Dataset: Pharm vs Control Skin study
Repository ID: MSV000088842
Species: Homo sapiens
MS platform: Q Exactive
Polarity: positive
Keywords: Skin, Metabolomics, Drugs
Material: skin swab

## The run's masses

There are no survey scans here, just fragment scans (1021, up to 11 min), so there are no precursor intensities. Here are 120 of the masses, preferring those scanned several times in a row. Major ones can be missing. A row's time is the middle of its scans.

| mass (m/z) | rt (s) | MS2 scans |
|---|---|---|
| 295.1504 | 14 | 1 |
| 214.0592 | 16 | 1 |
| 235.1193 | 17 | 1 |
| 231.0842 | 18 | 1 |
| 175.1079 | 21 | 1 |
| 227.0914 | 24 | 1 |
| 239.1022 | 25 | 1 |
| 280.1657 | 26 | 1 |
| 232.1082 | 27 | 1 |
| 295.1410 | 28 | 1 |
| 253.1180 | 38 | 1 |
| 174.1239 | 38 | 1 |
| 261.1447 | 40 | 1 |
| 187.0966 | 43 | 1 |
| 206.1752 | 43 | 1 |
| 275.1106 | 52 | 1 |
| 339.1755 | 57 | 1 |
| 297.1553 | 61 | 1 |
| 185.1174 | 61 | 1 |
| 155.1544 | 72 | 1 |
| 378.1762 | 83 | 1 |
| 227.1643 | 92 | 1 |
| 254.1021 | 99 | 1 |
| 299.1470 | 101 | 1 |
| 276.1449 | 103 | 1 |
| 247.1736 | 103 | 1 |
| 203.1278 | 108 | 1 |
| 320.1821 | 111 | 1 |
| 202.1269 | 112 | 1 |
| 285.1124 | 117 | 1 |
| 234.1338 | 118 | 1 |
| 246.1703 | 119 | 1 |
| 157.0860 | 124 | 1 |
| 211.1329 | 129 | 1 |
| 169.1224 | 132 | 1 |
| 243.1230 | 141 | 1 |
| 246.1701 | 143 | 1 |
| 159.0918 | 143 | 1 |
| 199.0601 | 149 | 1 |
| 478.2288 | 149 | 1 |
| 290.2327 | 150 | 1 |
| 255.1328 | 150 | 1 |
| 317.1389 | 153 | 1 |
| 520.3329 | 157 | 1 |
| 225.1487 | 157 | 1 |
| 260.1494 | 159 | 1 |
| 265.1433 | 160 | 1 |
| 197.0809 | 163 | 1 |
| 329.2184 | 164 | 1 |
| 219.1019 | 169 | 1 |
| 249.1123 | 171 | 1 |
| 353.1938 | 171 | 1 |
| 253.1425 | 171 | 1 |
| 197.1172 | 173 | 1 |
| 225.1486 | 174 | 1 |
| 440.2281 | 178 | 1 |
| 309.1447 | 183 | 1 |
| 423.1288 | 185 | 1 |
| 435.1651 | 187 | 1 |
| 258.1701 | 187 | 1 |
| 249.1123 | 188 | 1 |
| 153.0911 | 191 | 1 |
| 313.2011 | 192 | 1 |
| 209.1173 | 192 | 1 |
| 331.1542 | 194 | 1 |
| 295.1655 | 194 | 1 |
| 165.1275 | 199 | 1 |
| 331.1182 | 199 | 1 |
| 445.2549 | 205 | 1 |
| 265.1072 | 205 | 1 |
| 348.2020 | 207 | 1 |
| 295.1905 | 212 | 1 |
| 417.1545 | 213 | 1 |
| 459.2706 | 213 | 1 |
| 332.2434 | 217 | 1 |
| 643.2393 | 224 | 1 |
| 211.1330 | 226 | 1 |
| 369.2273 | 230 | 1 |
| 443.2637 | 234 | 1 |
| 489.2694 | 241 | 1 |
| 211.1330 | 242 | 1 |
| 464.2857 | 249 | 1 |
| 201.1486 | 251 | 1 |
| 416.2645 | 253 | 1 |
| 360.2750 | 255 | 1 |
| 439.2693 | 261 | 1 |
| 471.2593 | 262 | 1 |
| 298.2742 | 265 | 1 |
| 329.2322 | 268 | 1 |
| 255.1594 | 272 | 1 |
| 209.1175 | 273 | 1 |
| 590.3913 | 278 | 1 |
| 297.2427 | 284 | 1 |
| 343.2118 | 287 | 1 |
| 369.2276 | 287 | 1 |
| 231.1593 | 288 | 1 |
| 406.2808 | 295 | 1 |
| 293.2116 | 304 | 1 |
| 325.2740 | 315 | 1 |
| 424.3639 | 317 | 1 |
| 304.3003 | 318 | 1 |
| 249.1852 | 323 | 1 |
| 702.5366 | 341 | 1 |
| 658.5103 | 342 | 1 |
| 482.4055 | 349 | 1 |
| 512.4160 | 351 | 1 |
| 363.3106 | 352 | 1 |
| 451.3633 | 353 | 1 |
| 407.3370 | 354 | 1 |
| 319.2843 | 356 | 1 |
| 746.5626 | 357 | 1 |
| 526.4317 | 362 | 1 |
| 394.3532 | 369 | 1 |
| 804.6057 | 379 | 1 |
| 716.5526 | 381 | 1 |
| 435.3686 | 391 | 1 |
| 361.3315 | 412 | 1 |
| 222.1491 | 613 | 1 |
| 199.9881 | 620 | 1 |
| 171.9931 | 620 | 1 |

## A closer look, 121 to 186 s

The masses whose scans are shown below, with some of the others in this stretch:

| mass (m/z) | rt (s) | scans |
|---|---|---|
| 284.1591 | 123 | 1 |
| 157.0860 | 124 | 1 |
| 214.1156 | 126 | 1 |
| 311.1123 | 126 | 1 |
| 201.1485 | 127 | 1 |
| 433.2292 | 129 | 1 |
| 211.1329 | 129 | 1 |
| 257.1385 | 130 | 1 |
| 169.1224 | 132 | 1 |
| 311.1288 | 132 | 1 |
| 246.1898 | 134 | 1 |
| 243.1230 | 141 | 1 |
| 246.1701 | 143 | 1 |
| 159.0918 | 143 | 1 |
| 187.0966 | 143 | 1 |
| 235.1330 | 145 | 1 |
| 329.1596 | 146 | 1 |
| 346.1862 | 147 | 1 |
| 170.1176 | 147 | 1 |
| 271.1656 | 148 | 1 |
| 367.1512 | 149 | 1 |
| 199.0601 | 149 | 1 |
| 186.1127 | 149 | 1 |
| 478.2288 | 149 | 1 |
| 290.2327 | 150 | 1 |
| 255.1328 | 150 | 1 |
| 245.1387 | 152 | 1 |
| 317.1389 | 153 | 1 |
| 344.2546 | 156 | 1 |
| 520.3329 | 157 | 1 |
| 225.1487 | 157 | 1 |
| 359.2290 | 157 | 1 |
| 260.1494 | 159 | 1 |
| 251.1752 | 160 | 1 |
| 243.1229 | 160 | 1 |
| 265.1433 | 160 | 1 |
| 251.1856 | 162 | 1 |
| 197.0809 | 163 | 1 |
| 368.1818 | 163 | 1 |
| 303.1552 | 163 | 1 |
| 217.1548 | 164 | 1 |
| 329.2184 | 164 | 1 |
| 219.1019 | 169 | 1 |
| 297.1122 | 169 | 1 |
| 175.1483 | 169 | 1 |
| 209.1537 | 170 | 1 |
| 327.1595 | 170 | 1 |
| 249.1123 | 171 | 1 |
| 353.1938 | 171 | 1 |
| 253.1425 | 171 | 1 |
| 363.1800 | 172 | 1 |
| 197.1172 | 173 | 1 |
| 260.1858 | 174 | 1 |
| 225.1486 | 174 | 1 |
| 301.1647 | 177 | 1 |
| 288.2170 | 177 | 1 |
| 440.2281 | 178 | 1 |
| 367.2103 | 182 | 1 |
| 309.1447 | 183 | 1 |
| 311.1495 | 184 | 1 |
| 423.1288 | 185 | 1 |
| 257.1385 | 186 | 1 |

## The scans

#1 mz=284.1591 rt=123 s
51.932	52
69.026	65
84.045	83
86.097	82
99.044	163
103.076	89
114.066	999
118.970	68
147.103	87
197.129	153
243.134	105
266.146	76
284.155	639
Fragments with one fitting formula: 114.066 C4H8N3O+, 103.076 C5H11O2+, 99.044 C5H7O2+, 86.097 C5H12N+, 84.045 C4H6NO+.

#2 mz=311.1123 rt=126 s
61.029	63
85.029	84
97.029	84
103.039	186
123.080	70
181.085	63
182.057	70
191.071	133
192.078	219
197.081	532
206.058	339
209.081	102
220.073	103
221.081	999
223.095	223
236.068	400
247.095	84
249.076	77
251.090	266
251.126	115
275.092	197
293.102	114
The ion is C15H19O7+. Estimated probability 0.99.
Peak formulas, by exact mass: 61.029: C2H5O2+; 85.029: C4H5O2+; 97.029: C5H5O2+; 103.039: C4H7O3+; 123.080: C8H11O+; 181.085: C10H13O3+; 191.071: C11H11O3+; 192.078: C11H12O3+•; 197.081: C10H13O4+; 206.058: C11H10O4+•; 209.081: C11H13O4+; 220.073: C12H12O4+•; 221.081: C12H13O4+ loss of C3H6O3; 236.068: C12H12O5+•; 249.076: C13H13O5+ loss of C2H6O2; 275.092: C15H15O5+ loss of 2 H2O; 293.102: C15H17O6+ loss of H2O

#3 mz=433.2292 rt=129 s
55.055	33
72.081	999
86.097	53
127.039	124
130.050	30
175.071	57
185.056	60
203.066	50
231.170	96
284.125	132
Ion C18H33N4O8+, likely [M+H]+ of C18H32N4O8; structure open. Estimated probability 0.99.
Candidates for C18H32N4O8 [M+H]+, with the chance of each: 9% CC(C)CC(NC(=O)C(NC(=O)C(CO)NC(=O)C(N)CC(=O)O)C(C)C)C(=O)O (in silico); 4% CC(C)CC(NC(=O)C(NC(=O)C(CC(=O)O)NC(=O)C(N)CO)C(C)C)C(=O)O (in silico); 87% none of these
Peak formulas, by exact mass: 72.081: C4H10N+; 86.097: C5H12N+; 127.039: C6H7O3+; 175.071: C6H11N2O4+; 185.056: C7H9N2O4+; 203.066: C7H11N2O5+; 231.170: C11H23N2O3+; 284.125: C12H18N3O5+

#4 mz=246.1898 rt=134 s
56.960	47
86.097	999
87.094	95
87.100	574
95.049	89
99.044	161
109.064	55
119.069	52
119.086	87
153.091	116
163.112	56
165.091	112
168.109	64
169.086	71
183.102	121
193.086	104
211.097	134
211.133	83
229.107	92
Fragments with one fitting formula: 86.097 C5H12N+. Commonly read as 86.097 (leucine or isoleucine immonium), though other structures fit.

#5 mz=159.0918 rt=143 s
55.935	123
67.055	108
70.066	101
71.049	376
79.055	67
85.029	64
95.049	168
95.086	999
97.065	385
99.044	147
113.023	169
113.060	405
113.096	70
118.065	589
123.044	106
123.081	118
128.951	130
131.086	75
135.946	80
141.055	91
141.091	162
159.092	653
Tentative composition C10H11N2+.

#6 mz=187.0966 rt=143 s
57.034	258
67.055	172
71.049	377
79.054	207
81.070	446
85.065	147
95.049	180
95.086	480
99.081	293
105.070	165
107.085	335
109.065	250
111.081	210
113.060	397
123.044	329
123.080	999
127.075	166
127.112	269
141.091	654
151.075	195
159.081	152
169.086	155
Ion C9H15O4+, likely [M+H]+ of C9H14O4; structure open. Estimated probability 0.89.
Peak formulas, by exact mass: 57.034: C3H5O+; 67.055: C5H7+; 71.049: C4H7O+; 79.054: C6H7+; 81.070: C6H9+; 85.065: C5H9O+; 95.049: C6H7O+ loss of C3H8O3; 95.086: C7H11+ loss of C2H4O4; 99.081: C6H11O+ loss of C3H4O3; 105.070: C8H9+; 107.085: C8H11+ loss of CH4O4; 109.065: C7H9O+ loss of C2H6O3; 111.081: C7H11O+ loss of C2H4O3; 113.060: C6H9O2+ loss of C3H6O2; 123.044: C7H7O2+; 123.080: C8H11O+ loss of CH2O2 + H2O; 127.075: C7H11O2+ loss of C2H4O2; 141.091: C8H13O2+ loss of CH2O2; 151.075: C9H11O2+ loss of 2 H2O; 169.086: C9H13O3+ loss of H2O

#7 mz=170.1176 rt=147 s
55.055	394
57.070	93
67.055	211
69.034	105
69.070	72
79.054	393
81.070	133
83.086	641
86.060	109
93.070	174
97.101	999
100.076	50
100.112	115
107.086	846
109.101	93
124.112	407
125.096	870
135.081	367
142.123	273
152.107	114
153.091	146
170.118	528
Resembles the [M+H-H2O]+ spectrum of Azelaic acid (O=C(O)CCCCCCCC(=O)O, m/z 171.1016); the precursor differs by +HN -O. Ion formula C9H16NO2+. The formula is firmer than the structure.
Peak formulas, by exact mass: 55.055: C4H7+; 67.055: C5H7+; 69.034: C4H5O+; 69.070: C5H9+; 79.054: C6H7+ loss of C3H9NO2; 81.070: C6H9+ loss of C3H7NO2; 83.086: C6H11+ loss of C3H5NO2; 86.060: C4H8NO+ loss of C5H8O; 93.070: C7H9+ loss of C2H7NO2; 97.101: C7H13+ loss of C2H3NO2; 100.112: C6H14N+ loss of C3H2O2; 107.086: C8H11+ loss of CH5NO2; 124.112: C8H14N+ loss of CH2O2; 125.096: C8H13O+ loss of CH3NO; 135.081: C9H11O+ loss of H2O + NH3; 170.118: C9H16NO2+ (precursor)

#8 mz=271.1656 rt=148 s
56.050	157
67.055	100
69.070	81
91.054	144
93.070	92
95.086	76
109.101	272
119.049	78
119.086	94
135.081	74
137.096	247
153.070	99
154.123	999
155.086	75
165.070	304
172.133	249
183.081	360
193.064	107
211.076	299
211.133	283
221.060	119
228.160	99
The ion is C13H23N2O4+. This ion alone may not settle the call. Estimated probability 0.96.
Peak formulas, by exact mass: 56.050: C3H6N+; 67.055: C5H7+; 69.070: C5H9+; 91.054: C7H7+; 93.070: C7H9+; 95.086: C7H11+; 109.101: C8H13+; 119.049: C8H7O+; 119.086: C9H11+; 135.081: C9H11O+; 137.096: C9H13O+; 153.070: C12H9+; 154.123: C9H16NO+; 155.086: C12H11+; 172.133: C9H18NO2+ loss of C4H5NO2; 211.133: C12H19O3+ loss of CH4N2O; 228.160: C12H22NO3+ loss of HNCO

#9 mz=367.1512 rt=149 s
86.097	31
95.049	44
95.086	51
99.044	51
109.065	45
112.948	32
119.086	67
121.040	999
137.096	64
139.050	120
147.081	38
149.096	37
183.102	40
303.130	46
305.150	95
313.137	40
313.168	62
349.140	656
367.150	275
Precursor loses H2O to 349.140. Fragments with one fitting formula: 139.050 C6H7N2O2+, 137.096 C9H13O+, 119.086 C9H11+, 99.044 C5H7O2+, 95.086 C7H11+. Candidate ion formulas, none certain: C17H23N2O7+ 0.33.

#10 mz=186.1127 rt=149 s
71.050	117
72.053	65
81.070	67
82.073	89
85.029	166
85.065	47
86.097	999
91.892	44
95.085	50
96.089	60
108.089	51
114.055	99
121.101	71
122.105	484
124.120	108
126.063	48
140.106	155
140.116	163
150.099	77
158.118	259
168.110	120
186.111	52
Ion C9H16NO3+, likely [M+H]+ of C9H15NO3; structure open. Estimated probability 0.82. Class: Carboxylic acids and derivatives.
Peak formulas, by exact mass: 71.050: C4H7O+; 81.070: C6H9+; 85.029: C4H5O2+; 85.065: C5H9O+; 86.097: C5H12N+; 95.085: C7H11+ loss of C2H5NO3; 114.055: C5H8NO2+ loss of C4H8O; 140.106: C8H14NO+ loss of CH2O2; 158.118: C8H16NO2+ loss of CO; 186.111: C9H16NO3+ (precursor)

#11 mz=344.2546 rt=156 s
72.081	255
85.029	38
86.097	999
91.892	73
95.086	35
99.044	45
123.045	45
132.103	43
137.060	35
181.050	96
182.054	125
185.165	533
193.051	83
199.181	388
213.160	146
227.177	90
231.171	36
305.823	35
Ion C17H34N3O4+, likely [M+H]+ of C17H33N3O4; structure open. Estimated probability 0.95.
Candidates for C17H33N3O4 [M+H]+, with the chance of each: 6% Val-Ile-Ile, CCC(C)C(NC(=O)C(NC(=O)C(N)C(C)C)C(C)CC)C(=O)O; 4% Val-Ile-Leu, CCC(C)C(NC(=O)C(N)C(C)C)C(=O)NC(CC(C)C)C(=O)O; 3% Val-Leu-Ile, CCC(C)C(NC(=O)C(CC(C)C)NC(=O)C(N)C(C)C)C(=O)O; 87% none of these
Peak formulas, by exact mass: 72.081: C4H10N+; 86.097: C5H12N+; 99.044: C5H7O2+; 123.045: C7H7O2+; 132.103: C6H14NO2+; 181.050: C9H9O4+; 185.165: C10H21N2O+; 199.181: C11H23N2O+; 213.160: C11H21N2O2+

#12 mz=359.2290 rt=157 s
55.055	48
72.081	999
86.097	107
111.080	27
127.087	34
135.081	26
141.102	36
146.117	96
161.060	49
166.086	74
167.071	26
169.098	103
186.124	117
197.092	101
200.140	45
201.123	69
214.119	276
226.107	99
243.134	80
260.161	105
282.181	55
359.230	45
Ion C16H31N4O5+, likely [M+H]+ of C16H30N4O5; structure open. Estimated probability 0.97.
Candidates for C16H30N4O5 [M+H]+, with the chance of each: 6% COC(=O)C(CC(C)C)NC(=O)C(CC(N)=O)NC(=O)C(N)C(C)C (in silico); 5% CCC(C)C(NC(=O)C(CC(N)=O)NC(=O)C(N)C(C)C)C(=O)OC (in silico); 89% none of these
Peak formulas, by exact mass: 55.055: C4H7+; 72.081: C4H10N+; 86.097: C5H12N+; 146.117: C7H16NO2+; 161.060: C10H9O2+; 166.086: C9H12NO2+; 169.098: C8H13N2O2+; 186.124: C8H16N3O2+; 197.092: C9H13N2O3+; 200.140: C9H18N3O2+; 201.123: C9H17N2O3+; 214.119: C9H16N3O3+; 226.107: C11H16NO4+; 243.134: C11H19N2O4+; 260.161: C11H22N3O4+ loss of C5H9NO; 282.181: C14H24N3O3+ loss of C2H7NO2; 359.230: C16H31N4O5+ (precursor)

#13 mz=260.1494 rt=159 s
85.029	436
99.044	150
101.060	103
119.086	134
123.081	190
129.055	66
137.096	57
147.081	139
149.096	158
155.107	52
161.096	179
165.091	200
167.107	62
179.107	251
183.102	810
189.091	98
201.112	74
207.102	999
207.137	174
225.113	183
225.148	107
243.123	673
[M+H]+ of CAR 5:1;O, C12H21NO5 (rule-based lipid annotation).
Peak formulas, by exact mass: 85.029: C4H5O2+; 99.044: C5H7O2+; 101.060: C5H9O2+; 119.086: C9H11+; 123.081: C8H11O+; 129.055: C6H9O3+; 137.096: C9H13O+; 147.081: C10H11O+; 149.096: C10H13O+; 155.107: C9H15O2+; 161.096: C11H13O+; 165.091: C10H13O2+; 167.107: C10H15O2+ loss of C2H7NO3; 179.107: C11H15O2+; 183.102: C10H15O3+ loss of C2H7NO2; 189.091: C12H13O2+; 201.112: C10H17O4+ loss of C2H5NO; 207.102: C12H15O3+ loss of 2 H2O + NH3; 225.113: C12H17O4+ loss of H2O + NH3; 243.123: C12H19O5+ loss of NH3

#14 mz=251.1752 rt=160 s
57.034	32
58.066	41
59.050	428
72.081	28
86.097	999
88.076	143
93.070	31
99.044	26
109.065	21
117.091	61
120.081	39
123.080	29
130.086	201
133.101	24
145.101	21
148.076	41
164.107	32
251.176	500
Formula C14H22N2O2, ion [M+H]+. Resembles Lidocaine-N-Oxide (CC[N+]([O-])(CC)CC(=O)Nc1c(C)cccc1C) but not peak for peak; possibly an isomer.
Peak formulas, by exact mass: 58.066: C3H8N+; 72.081: C4H10N+; 86.097: C5H12N+; 88.076: C4H10NO+; 120.081: C8H10N+; 130.086: C6H12NO2+; 148.076: C9H10NO+; 164.107: C10H14NO+ loss of C4H9NO; 251.176: C14H23N2O2+ (precursor)

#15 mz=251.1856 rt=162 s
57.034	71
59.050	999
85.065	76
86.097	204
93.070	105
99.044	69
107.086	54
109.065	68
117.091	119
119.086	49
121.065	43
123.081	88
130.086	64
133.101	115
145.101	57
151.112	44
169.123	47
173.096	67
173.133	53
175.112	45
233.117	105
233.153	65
Fragments with one fitting formula: 117.091 C6H13O2+, 86.097 C5H12N+, 59.050 C3H7O+. Commonly read as 86.097 (leucine or isoleucine immonium), though other structures fit.

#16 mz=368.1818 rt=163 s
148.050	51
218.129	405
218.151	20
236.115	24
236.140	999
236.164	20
Ion C17H26N3O6+, likely [M+H]+ of C17H25N3O6; structure open. Estimated probability 0.91.
Candidates for C17H25N3O6 [M+H]+, with the chance of each: 15% CCCCCC(O)c1cnc2ccn(C3OC(CO)C(O)C3O)c(=O)n12 (in silico); 85% none of these
Peak formulas, by exact mass: 148.050: C7H6N3O+; 218.129: C12H16N3O+; 236.140: C12H18N3O2+

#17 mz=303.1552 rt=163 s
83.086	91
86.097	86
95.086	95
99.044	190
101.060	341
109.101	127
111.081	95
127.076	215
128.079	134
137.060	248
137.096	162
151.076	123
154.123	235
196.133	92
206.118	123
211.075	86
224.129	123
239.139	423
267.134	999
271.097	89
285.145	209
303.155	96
Tentative composition C13H23N2O6+. Estimated probability 0.80.
Peak formulas, by exact mass: 83.086: C6H11+; 86.097: C5H12N+; 95.086: C7H11+; 99.044: C5H7O2+; 101.060: C5H9O2+; 109.101: C8H13+; 111.081: C7H11O+; 127.076: C7H11O2+; 137.060: C8H9O2+; 137.096: C9H13O+; 151.076: C9H11O2+; 154.123: C9H16NO+; 196.133: C11H18NO2+; 206.118: C12H16NO2+; 224.129: C12H18NO3+ loss of CH5NO3; 239.139: C12H19N2O3+ loss of CH2O2 + H2O; 267.134: C13H19N2O4+ loss of 2 H2O; 285.145: C13H21N2O5+ loss of H2O; 303.155: C13H23N2O6+ (precursor)

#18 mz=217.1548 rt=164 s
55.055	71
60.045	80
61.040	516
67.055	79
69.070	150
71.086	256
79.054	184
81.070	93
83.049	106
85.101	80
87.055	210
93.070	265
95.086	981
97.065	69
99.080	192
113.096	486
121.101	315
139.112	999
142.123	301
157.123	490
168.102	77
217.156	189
Ion C10H21N2O3+, likely [M+H]+ of C10H20N2O3; structure open. Estimated probability 0.80.
Peak formulas, by exact mass: 55.055: C4H7+; 60.045: C2H6NO+; 67.055: C5H7+; 69.070: C5H9+; 71.086: C5H11+; 79.054: C6H7+; 81.070: C6H9+; 83.049: C5H7O+; 85.101: C6H13+; 87.055: C3H7N2O+; 93.070: C7H9+; 95.086: C7H11+; 97.065: C6H9O+; 99.080: C6H11O+; 113.096: C7H13O+; 121.101: C9H13+; 139.112: C9H15O+ loss of CH6N2O2; 142.123: C8H16NO+ loss of C2H5NO2; 157.123: C9H17O2+ loss of CH4N2O; 168.102: C9H14NO2+; 217.156: C10H21N2O3+ (precursor)

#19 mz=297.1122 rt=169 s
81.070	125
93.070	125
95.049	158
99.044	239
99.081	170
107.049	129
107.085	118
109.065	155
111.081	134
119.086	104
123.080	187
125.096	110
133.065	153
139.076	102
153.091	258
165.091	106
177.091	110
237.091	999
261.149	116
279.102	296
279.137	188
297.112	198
The ion is C18H17O4+. Possibly formed in the source. Estimated probability 0.99.
Peak formulas, by exact mass: 81.070: C6H9+; 93.070: C7H9+; 95.049: C6H7O+; 99.044: C5H7O2+; 99.081: C6H11O+; 107.049: C7H7O+; 107.085: C8H11+; 109.065: C7H9O+; 111.081: C7H11O+; 119.086: C9H11+; 123.080: C8H11O+; 133.065: C9H9O+; 139.076: C8H11O2+; 165.091: C10H13O2+; 177.091: C11H13O2+; 237.091: C16H13O2+ loss of C2H4O2; 279.102: C18H15O3+ loss of H2O; 297.112: C18H17O4+ (precursor)

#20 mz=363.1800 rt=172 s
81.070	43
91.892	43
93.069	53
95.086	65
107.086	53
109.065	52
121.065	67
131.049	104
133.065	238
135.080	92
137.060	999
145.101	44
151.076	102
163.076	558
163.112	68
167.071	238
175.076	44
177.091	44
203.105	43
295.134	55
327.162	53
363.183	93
The ion is C20H27O6+. Estimated probability 1.00.
Peak formulas, by exact mass: 81.070: C6H9+; 93.069: C7H9+; 95.086: C7H11+; 107.086: C8H11+; 109.065: C7H9O+; 121.065: C8H9O+; 131.049: C9H7O+; 133.065: C9H9O+; 135.080: C9H11O+; 137.060: C8H9O2+; 145.101: C11H13+; 151.076: C9H11O2+; 163.076: C10H11O2+; 163.112: C11H15O+; 167.071: C9H11O3+; 175.076: C11H11O2+; 177.091: C11H13O2+; 363.183: C20H27O6+ (precursor)

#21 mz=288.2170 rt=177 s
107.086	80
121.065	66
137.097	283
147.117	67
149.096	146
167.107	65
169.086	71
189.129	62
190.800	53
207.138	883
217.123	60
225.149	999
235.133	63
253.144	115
Ion C15H30NO4+, likely [M+NH4]+ of C15H26O4; structure open. Estimated probability 0.94.
Peak formulas, by exact mass: 107.086: C8H11+; 121.065: C8H9O+; 137.097: C9H13O+; 147.117: C11H15+; 149.096: C10H13O+; 207.138: C13H19O2+; 225.149: C13H21O3+

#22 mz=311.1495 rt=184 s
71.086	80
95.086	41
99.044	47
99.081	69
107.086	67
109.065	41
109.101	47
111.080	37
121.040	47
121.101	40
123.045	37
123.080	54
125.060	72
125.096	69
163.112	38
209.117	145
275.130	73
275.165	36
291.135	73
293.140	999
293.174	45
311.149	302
Precursor loses H2O to 293.140. Fragments with one fitting formula: 125.096 C8H13O+, 125.060 C7H9O2+, 123.080 C8H11O+, 107.086 C8H11+, 99.081 C6H11O+, 71.086 C5H11+.

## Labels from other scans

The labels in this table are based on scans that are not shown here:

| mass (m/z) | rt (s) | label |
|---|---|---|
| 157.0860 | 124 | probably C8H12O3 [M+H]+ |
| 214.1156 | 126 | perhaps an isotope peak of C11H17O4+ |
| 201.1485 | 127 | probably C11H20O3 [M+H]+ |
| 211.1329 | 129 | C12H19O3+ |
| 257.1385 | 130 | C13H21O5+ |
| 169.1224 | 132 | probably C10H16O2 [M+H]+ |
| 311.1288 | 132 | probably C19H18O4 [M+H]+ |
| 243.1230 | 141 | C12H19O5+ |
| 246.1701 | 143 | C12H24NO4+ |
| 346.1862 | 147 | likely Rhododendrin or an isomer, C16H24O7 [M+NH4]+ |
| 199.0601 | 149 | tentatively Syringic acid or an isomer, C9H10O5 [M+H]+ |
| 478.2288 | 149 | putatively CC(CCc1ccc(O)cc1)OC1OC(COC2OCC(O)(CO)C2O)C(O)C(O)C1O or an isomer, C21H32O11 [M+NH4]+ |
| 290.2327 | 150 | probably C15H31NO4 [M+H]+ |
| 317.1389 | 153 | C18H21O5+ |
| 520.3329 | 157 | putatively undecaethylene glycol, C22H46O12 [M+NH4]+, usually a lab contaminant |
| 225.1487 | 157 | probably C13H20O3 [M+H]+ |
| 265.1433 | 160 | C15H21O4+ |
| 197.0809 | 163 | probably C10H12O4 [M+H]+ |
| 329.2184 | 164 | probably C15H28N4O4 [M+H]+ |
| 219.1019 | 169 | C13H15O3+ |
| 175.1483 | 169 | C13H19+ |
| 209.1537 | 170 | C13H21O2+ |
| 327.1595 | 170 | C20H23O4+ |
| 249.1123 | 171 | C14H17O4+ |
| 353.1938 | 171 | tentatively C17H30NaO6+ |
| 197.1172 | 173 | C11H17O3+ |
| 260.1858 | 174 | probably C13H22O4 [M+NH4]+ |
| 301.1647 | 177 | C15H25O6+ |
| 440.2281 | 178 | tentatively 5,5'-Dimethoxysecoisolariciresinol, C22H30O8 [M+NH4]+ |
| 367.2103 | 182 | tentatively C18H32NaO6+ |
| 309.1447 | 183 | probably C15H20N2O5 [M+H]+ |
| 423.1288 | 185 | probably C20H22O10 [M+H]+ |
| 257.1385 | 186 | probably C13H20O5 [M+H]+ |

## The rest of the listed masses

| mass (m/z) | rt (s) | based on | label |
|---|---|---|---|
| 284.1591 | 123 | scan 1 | no label |
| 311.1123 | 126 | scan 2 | C15H19O7+ |
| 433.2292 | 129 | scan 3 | probably C18H32N4O8 [M+H]+ |
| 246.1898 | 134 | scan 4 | no label |
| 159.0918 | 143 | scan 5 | tentatively C10H11N2+ |
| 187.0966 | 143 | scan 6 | probably C9H14O4 [M+H]+ |
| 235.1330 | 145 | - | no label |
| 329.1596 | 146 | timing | probably [M+H]+ of the molecule that gives 346.1862 (likely Rhododendrin or an isomer) |
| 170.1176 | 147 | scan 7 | C9H16NO2+ |
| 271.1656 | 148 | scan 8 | probably C13H23N2O4+ |
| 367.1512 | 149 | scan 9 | no label |
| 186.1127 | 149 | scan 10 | probably C9H15NO3 [M+H]+ |
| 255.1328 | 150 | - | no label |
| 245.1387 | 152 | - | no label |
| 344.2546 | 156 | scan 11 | probably C17H33N3O4 [M+H]+ |
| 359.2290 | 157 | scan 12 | probably C16H30N4O5 [M+H]+ |
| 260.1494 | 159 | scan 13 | CAR 5:1;O, C12H21NO5 [M+H]+ |
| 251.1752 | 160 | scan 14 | tentatively Lidocaine-N-Oxide or an isomer, C14H22N2O2 [M+H]+ |
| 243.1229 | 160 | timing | probably [M+H-NH3]+ of the molecule that gives 260.1494 (CAR 5:1;O) |
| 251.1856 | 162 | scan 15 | no label |
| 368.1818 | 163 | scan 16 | probably C17H25N3O6 [M+H]+ |
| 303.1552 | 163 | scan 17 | tentatively C13H23N2O6+ |
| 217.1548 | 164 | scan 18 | probably C10H20N2O3 [M+H]+ |
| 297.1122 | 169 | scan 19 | C18H17O4+ |
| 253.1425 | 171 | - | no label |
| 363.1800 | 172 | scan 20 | C20H27O6+ |
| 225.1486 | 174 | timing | probably [M+H-H2O]+ of the molecule that gives 260.1858 (C13H22O4) |
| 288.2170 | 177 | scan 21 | probably C15H26O4 [M+NH4]+ |
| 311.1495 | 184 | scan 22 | no label |

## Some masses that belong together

- At 147 s, 2 masses probably come from one molecule, likely Rhododendrin or an isomer (C16H24O7): 346.1862 [M+NH4]+ and 329.1596 [M+H]+.
- At 159 s, 2 masses probably come from one molecule, CAR 5:1;O (C12H21NO5): 260.1494 [M+H]+ and 243.1229 [M+H-NH3]+.
- At 174 s, 2 masses probably come from one molecule, C13H22O4: 260.1858 [M+NH4]+ and 225.1486 [M+H-H2O]+.